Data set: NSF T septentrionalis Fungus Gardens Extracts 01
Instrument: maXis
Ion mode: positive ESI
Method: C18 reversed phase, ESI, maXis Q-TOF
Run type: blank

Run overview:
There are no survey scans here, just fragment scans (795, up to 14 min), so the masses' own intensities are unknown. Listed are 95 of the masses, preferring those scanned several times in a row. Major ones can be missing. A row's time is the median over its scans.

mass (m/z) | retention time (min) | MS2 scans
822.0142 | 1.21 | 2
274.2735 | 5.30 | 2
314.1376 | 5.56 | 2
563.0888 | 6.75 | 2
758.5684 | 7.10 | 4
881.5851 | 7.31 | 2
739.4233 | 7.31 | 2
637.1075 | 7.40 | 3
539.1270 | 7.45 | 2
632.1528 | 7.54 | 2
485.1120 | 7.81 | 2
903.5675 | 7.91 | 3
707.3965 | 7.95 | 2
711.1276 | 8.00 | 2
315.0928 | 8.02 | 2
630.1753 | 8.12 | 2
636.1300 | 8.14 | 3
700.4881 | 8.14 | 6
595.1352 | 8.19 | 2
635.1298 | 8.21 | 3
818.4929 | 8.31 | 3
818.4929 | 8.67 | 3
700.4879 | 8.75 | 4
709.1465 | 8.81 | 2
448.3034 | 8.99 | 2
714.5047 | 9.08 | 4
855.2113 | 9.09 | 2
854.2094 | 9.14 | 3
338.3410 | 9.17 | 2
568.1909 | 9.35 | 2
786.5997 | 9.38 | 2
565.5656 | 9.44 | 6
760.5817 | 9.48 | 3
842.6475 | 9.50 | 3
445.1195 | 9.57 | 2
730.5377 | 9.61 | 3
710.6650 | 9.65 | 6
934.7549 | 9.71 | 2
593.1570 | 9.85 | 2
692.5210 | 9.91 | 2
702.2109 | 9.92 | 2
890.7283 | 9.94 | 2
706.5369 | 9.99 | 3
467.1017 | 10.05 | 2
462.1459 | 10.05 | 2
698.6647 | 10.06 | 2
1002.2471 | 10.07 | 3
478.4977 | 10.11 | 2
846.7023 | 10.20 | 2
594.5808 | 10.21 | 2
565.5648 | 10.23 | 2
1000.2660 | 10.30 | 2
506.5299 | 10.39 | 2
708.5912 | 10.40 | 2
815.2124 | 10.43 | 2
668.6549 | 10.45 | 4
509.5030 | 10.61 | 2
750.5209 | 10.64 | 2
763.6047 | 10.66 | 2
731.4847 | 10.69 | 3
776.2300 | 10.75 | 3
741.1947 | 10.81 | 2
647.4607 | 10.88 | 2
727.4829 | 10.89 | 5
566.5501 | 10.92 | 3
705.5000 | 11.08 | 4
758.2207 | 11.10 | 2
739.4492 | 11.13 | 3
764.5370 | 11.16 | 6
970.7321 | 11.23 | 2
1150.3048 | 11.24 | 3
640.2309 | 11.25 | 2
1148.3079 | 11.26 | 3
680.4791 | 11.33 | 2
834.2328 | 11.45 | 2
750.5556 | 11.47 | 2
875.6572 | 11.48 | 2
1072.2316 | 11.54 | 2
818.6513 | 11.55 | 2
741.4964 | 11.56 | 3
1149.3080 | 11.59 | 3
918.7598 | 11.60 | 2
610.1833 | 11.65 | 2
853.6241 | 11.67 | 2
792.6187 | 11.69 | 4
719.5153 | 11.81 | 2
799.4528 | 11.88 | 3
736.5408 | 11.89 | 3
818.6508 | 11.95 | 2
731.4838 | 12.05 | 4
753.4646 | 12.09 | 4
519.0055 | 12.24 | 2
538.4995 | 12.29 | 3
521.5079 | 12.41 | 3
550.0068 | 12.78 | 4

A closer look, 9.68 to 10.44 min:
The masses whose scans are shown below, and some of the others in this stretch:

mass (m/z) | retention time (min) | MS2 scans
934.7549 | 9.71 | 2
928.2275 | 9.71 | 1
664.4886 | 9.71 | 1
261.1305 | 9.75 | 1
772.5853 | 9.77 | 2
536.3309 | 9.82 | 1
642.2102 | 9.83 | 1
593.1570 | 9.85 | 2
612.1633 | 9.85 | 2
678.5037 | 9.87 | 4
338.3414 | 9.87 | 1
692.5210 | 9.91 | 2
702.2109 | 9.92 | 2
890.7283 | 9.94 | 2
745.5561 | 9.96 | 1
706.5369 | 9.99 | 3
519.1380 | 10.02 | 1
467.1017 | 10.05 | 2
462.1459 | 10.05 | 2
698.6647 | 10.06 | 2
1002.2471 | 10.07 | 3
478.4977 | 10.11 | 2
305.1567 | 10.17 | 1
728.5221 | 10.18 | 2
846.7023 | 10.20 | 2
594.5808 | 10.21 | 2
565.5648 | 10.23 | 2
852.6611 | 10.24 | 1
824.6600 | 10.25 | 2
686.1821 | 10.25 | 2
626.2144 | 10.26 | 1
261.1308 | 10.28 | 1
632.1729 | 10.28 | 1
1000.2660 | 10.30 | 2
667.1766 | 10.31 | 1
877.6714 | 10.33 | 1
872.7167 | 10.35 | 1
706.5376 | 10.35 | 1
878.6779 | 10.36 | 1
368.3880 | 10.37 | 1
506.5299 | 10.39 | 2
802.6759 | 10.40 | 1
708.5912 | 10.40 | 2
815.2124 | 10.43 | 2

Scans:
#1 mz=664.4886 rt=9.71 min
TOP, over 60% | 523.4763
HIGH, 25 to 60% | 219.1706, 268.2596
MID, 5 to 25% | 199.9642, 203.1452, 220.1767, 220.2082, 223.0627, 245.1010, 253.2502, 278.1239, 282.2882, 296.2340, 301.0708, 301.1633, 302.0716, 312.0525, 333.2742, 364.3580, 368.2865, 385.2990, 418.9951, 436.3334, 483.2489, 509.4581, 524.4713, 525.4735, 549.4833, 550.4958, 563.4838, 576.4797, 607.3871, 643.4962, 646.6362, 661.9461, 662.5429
Assigned ions: 550.4958 C31H69NO4P+, 509.4581 C32H61O4+, 364.3580 C24H46NO+, 296.2340 C14H35NO3P+. Ion formula probably C35H71NO8P+.

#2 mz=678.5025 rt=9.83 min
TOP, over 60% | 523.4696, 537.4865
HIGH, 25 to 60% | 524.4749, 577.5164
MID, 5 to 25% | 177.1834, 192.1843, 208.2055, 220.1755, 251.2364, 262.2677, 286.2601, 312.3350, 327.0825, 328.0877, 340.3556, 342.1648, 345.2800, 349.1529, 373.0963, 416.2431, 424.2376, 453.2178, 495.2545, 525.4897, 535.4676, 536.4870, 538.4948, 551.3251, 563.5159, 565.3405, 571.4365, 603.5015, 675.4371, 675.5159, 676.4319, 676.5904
Peaks explained: 537.4865 C34H65O4+, 523.4696 C33H63O4+. Fragments are those of a phosphatidylethanolamine. Mass fits PE 31:0, C36H72NO8P, as [M+H]+. Only the total of carbons and double bonds is known.

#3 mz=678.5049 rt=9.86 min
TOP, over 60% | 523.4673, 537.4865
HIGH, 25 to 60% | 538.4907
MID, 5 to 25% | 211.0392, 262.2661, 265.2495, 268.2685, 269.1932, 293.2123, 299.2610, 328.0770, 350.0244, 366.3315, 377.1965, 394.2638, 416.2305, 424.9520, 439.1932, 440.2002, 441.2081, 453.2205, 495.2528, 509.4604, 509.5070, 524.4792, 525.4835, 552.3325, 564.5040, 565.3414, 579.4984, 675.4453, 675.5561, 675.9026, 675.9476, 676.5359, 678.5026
Assigned ions: 579.4984 C36H67O5+, 537.4865 C34H65O4+. [M+H]+ of PE 31:0, C36H72NO8P (rule-based lipid annotation).

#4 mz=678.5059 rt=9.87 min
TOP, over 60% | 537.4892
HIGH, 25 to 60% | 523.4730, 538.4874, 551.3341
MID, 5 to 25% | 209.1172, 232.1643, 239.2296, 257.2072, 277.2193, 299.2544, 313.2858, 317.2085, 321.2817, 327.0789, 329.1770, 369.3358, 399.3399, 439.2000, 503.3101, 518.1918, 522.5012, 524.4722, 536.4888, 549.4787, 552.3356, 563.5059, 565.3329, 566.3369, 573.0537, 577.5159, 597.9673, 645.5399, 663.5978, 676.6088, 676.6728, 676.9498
Fragments: 537.4892 C34H65O4+, 523.4730 C33H63O4+, 369.3358 C23H45O3+, 209.1172 C12H17O3+. phosphatidylethanolamine; PE 31:0; C36H72NO8P; [M+H]+.

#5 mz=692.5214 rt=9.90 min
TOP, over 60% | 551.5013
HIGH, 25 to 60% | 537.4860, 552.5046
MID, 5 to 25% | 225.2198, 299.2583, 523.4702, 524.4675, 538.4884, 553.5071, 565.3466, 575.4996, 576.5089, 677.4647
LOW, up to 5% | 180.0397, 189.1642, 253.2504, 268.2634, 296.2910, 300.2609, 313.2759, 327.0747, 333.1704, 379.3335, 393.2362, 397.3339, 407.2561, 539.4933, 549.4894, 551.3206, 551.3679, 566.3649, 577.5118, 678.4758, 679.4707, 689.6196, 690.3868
Assigned ions: 551.5013 C35H67O4+, 537.4860 C34H65O4+, 523.4702 C33H63O4+. PE 32:0, C37H74NO8P, [M+H]+; phosphatidylethanolamine by its class-specific fragments. Sum composition; the individual chains are not resolved.

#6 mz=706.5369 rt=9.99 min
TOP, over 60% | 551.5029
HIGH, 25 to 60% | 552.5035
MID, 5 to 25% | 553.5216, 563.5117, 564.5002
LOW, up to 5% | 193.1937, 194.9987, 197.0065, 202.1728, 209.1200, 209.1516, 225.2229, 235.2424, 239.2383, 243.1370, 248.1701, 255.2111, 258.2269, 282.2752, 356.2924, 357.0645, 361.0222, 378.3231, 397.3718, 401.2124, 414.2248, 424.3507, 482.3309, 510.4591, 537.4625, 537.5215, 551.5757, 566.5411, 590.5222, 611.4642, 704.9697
Peaks explained: 564.5002 C35H66NO4+, 551.5029 C35H67O4+. Composition C38H77NO8P+; not identified further. Estimated probability 1.00. Likely class: Glycerophospholipids.

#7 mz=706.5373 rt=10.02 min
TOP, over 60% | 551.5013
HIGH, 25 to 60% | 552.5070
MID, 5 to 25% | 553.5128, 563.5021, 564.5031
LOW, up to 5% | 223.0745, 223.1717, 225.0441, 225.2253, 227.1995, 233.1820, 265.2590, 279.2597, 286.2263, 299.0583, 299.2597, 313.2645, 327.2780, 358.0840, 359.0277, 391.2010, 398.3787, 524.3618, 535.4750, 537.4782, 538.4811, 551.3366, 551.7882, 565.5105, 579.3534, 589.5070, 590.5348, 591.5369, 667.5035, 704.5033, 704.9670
Fragments: 563.5021 C36H67O4+, 551.5013 C35H67O4+. Composition C38H77NO8P+; not identified further. Estimated probability 0.99. Likely class: Glycerophospholipids.

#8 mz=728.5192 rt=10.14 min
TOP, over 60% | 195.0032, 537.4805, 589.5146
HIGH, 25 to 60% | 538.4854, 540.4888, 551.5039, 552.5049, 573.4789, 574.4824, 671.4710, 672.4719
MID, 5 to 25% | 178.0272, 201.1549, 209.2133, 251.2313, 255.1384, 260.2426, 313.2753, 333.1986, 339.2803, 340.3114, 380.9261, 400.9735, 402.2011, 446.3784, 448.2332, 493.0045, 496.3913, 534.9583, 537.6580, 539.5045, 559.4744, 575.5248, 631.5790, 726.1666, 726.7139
[M+Na]+ of C38H76NO8P; a weak lead is PE-NMe(16:0/16:0), CCCCCCCCCCCCCCCC(=O)OCC(COP(=O)(O)OCCNC)OC(=O)CCCCCCCCCCCCCCC or something close to it. Estimated probability 0.57. Likely class: Glycerophospholipids.
Candidates for C38H76NO8P [M+Na]+, with the chance of each:
- PE-NMe(16:0/16:0), CCCCCCCCCCCCCCCC(=O)OCC(COP(=O)(O)OCCNC)OC(=O)CCCCCCCCCCCCCCC: 40%
- something else: 60%

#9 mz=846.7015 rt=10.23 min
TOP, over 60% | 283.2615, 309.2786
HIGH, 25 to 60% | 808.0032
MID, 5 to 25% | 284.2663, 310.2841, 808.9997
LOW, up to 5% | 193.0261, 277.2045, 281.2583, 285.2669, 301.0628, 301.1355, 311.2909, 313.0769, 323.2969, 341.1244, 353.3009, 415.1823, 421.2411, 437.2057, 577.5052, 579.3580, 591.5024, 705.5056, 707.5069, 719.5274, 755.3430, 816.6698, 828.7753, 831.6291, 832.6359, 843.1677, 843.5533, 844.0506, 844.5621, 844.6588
Fragment formulas: 309.2786 C20H37O2+, 283.2615 C18H35O2+. Likely formula C48H92O10 ([M+NH4]+, ion C48H96NO10+). Estimated probability 0.87. Likely class: Glycerolipids.
Candidates for C48H92O10 [M+NH4]+, with the chance of each:
- CCCCCCCCC=CCCCCCCCC(=O)OCCOCCOCCOCCOCCOCCOCCOC(=O)CCCCCCCCCCCCCCC (in silico): 22%
- something else: 78%

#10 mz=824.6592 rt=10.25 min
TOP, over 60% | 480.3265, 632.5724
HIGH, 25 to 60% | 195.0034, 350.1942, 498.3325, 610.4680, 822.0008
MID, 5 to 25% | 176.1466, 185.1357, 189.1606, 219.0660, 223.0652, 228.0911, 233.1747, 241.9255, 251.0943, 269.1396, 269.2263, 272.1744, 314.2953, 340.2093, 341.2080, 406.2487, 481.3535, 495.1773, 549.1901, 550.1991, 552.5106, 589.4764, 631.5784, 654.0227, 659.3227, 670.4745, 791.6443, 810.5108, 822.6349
Ion formula probably C48H90NO9+. Another ion of the same compound would help confirm this.

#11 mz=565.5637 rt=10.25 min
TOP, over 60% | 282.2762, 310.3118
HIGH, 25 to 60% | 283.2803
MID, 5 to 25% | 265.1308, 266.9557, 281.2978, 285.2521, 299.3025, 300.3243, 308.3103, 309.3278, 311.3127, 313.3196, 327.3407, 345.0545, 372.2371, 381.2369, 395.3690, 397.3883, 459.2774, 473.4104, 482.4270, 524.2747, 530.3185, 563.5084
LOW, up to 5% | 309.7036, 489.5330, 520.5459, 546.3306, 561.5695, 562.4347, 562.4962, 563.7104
Composition C36H73N2O2+; not identified further. A better scan would help confirm this.

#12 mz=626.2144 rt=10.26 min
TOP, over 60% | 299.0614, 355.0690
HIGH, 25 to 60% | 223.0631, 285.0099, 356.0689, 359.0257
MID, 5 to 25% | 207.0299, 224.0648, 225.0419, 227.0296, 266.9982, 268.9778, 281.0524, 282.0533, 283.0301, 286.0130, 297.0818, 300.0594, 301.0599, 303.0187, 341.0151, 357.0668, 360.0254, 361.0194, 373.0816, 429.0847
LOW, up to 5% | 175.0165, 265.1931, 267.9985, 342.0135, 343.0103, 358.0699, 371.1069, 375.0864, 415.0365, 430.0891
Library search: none. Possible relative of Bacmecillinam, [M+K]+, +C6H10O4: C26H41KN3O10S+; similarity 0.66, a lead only. No formula scored well.

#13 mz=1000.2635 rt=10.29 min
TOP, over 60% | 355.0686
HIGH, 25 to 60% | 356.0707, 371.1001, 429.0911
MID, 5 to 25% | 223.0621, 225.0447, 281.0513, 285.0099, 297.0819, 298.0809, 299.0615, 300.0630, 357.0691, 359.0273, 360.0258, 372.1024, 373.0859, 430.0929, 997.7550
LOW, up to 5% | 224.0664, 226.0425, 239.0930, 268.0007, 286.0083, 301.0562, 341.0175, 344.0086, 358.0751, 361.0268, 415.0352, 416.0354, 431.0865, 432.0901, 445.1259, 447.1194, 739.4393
Reads as siloxane background ion. Estimated probability 0.95.

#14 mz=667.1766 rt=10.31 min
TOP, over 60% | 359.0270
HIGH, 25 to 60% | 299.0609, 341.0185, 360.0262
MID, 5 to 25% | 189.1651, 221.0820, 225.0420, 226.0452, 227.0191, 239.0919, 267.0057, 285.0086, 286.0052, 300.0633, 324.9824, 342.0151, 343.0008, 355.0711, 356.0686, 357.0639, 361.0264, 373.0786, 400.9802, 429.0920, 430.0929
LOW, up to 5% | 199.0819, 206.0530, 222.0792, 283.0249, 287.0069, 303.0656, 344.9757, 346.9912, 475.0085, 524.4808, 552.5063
Reads as siloxane background ion. Estimated probability 0.95.

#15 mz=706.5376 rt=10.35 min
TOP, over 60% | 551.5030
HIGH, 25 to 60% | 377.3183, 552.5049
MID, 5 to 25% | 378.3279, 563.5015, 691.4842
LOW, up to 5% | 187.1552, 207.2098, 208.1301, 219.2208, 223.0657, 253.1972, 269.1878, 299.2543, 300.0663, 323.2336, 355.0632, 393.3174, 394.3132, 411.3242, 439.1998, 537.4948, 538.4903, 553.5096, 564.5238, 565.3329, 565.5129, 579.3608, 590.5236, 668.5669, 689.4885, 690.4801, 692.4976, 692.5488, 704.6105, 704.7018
Assigned product ions: 563.5015 C36H67O4+, 551.5030 C35H67O4+. Composition C38H77NO8P+; not identified further. Estimated probability 0.99. Likely class: Glycerophospholipids.

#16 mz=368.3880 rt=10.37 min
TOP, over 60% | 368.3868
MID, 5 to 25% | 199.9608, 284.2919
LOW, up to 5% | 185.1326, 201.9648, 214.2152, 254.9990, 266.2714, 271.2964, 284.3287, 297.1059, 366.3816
Composition C24H50NO+; not identified further. A better scan would help confirm this.

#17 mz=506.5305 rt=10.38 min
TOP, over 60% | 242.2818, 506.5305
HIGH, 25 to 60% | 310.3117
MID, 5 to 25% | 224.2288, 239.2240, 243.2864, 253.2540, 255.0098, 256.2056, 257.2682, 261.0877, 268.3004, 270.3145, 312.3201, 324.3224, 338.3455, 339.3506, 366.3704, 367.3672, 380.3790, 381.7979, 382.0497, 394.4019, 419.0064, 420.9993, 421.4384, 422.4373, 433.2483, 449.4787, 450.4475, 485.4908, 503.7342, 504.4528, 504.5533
Ion formula probably C34H68NO+. A better scan would help confirm this.

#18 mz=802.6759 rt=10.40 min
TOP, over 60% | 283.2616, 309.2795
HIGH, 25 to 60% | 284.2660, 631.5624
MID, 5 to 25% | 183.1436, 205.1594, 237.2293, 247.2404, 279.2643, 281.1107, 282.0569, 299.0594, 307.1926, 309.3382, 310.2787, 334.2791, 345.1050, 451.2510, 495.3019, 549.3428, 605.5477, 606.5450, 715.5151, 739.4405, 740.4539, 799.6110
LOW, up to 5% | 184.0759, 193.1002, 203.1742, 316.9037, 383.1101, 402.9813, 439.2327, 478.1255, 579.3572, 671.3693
Ion formula probably C46H92NO9+. A better scan would help confirm this. Estimated probability 0.69.
Candidates for C46H88O9 [M+NH4]+, with the chance of each:
- CCCCCCCCC=CCCCCCCCC(=O)OCCOCCOCCOCCOCCOCCOC(=O)CCCCCCCCCCCCCCC (in silico): 12%
- something else: 88%

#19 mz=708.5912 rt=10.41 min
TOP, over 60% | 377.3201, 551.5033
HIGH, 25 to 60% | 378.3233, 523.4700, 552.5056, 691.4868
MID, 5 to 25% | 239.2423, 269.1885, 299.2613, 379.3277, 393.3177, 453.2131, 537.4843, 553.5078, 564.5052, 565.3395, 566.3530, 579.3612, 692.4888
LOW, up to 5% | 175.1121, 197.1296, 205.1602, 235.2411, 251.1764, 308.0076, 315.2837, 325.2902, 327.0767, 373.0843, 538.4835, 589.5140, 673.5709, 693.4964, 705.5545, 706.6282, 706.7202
Ion formula probably C46H78NO4+. A better scan would help confirm this. Estimated probability 0.77.

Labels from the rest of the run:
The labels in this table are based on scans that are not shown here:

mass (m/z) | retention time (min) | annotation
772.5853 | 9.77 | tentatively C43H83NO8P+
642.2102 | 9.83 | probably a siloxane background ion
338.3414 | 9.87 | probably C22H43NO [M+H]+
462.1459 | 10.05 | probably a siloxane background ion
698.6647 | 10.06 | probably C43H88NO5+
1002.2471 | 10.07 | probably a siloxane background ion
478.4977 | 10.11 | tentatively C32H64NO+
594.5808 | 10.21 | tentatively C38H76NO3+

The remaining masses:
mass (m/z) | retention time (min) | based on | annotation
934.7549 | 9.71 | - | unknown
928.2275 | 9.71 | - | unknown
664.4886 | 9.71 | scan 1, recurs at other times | tentatively C35H71NO8P+ (perhaps background, or a peak's tail)
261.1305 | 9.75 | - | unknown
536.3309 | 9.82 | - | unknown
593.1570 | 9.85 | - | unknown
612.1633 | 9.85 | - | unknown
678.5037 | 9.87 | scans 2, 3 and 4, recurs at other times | PE 31:0, C36H72NO8P [M+H]+ (perhaps background, or a peak's tail)
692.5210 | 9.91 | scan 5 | PE 32:0, C37H74NO8P [M+H]+
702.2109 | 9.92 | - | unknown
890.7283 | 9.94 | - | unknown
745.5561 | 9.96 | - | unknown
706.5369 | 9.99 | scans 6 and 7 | C38H77NO8P+
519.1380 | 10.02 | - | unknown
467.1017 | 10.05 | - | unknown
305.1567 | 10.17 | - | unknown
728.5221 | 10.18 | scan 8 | tentatively PE-NMe(16:0/16:0) or an isomer, C38H76NO8P [M+Na]+
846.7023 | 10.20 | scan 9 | probably C48H92O10 [M+NH4]+
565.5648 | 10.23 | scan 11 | probably C36H73N2O2+
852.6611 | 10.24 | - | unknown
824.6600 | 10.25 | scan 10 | tentatively C48H90NO9+
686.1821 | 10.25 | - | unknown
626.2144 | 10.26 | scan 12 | unknown
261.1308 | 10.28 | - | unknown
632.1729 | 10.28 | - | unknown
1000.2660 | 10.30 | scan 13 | probably a siloxane background ion
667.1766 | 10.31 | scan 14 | probably a siloxane background ion
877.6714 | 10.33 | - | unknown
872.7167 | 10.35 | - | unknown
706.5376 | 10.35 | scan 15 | C38H77NO8P+
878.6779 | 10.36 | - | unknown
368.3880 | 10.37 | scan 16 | probably C24H50NO+
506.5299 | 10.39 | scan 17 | tentatively C34H68NO+
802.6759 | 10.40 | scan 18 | tentatively C46H92NO9+
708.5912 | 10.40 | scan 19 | tentatively C46H78NO4+
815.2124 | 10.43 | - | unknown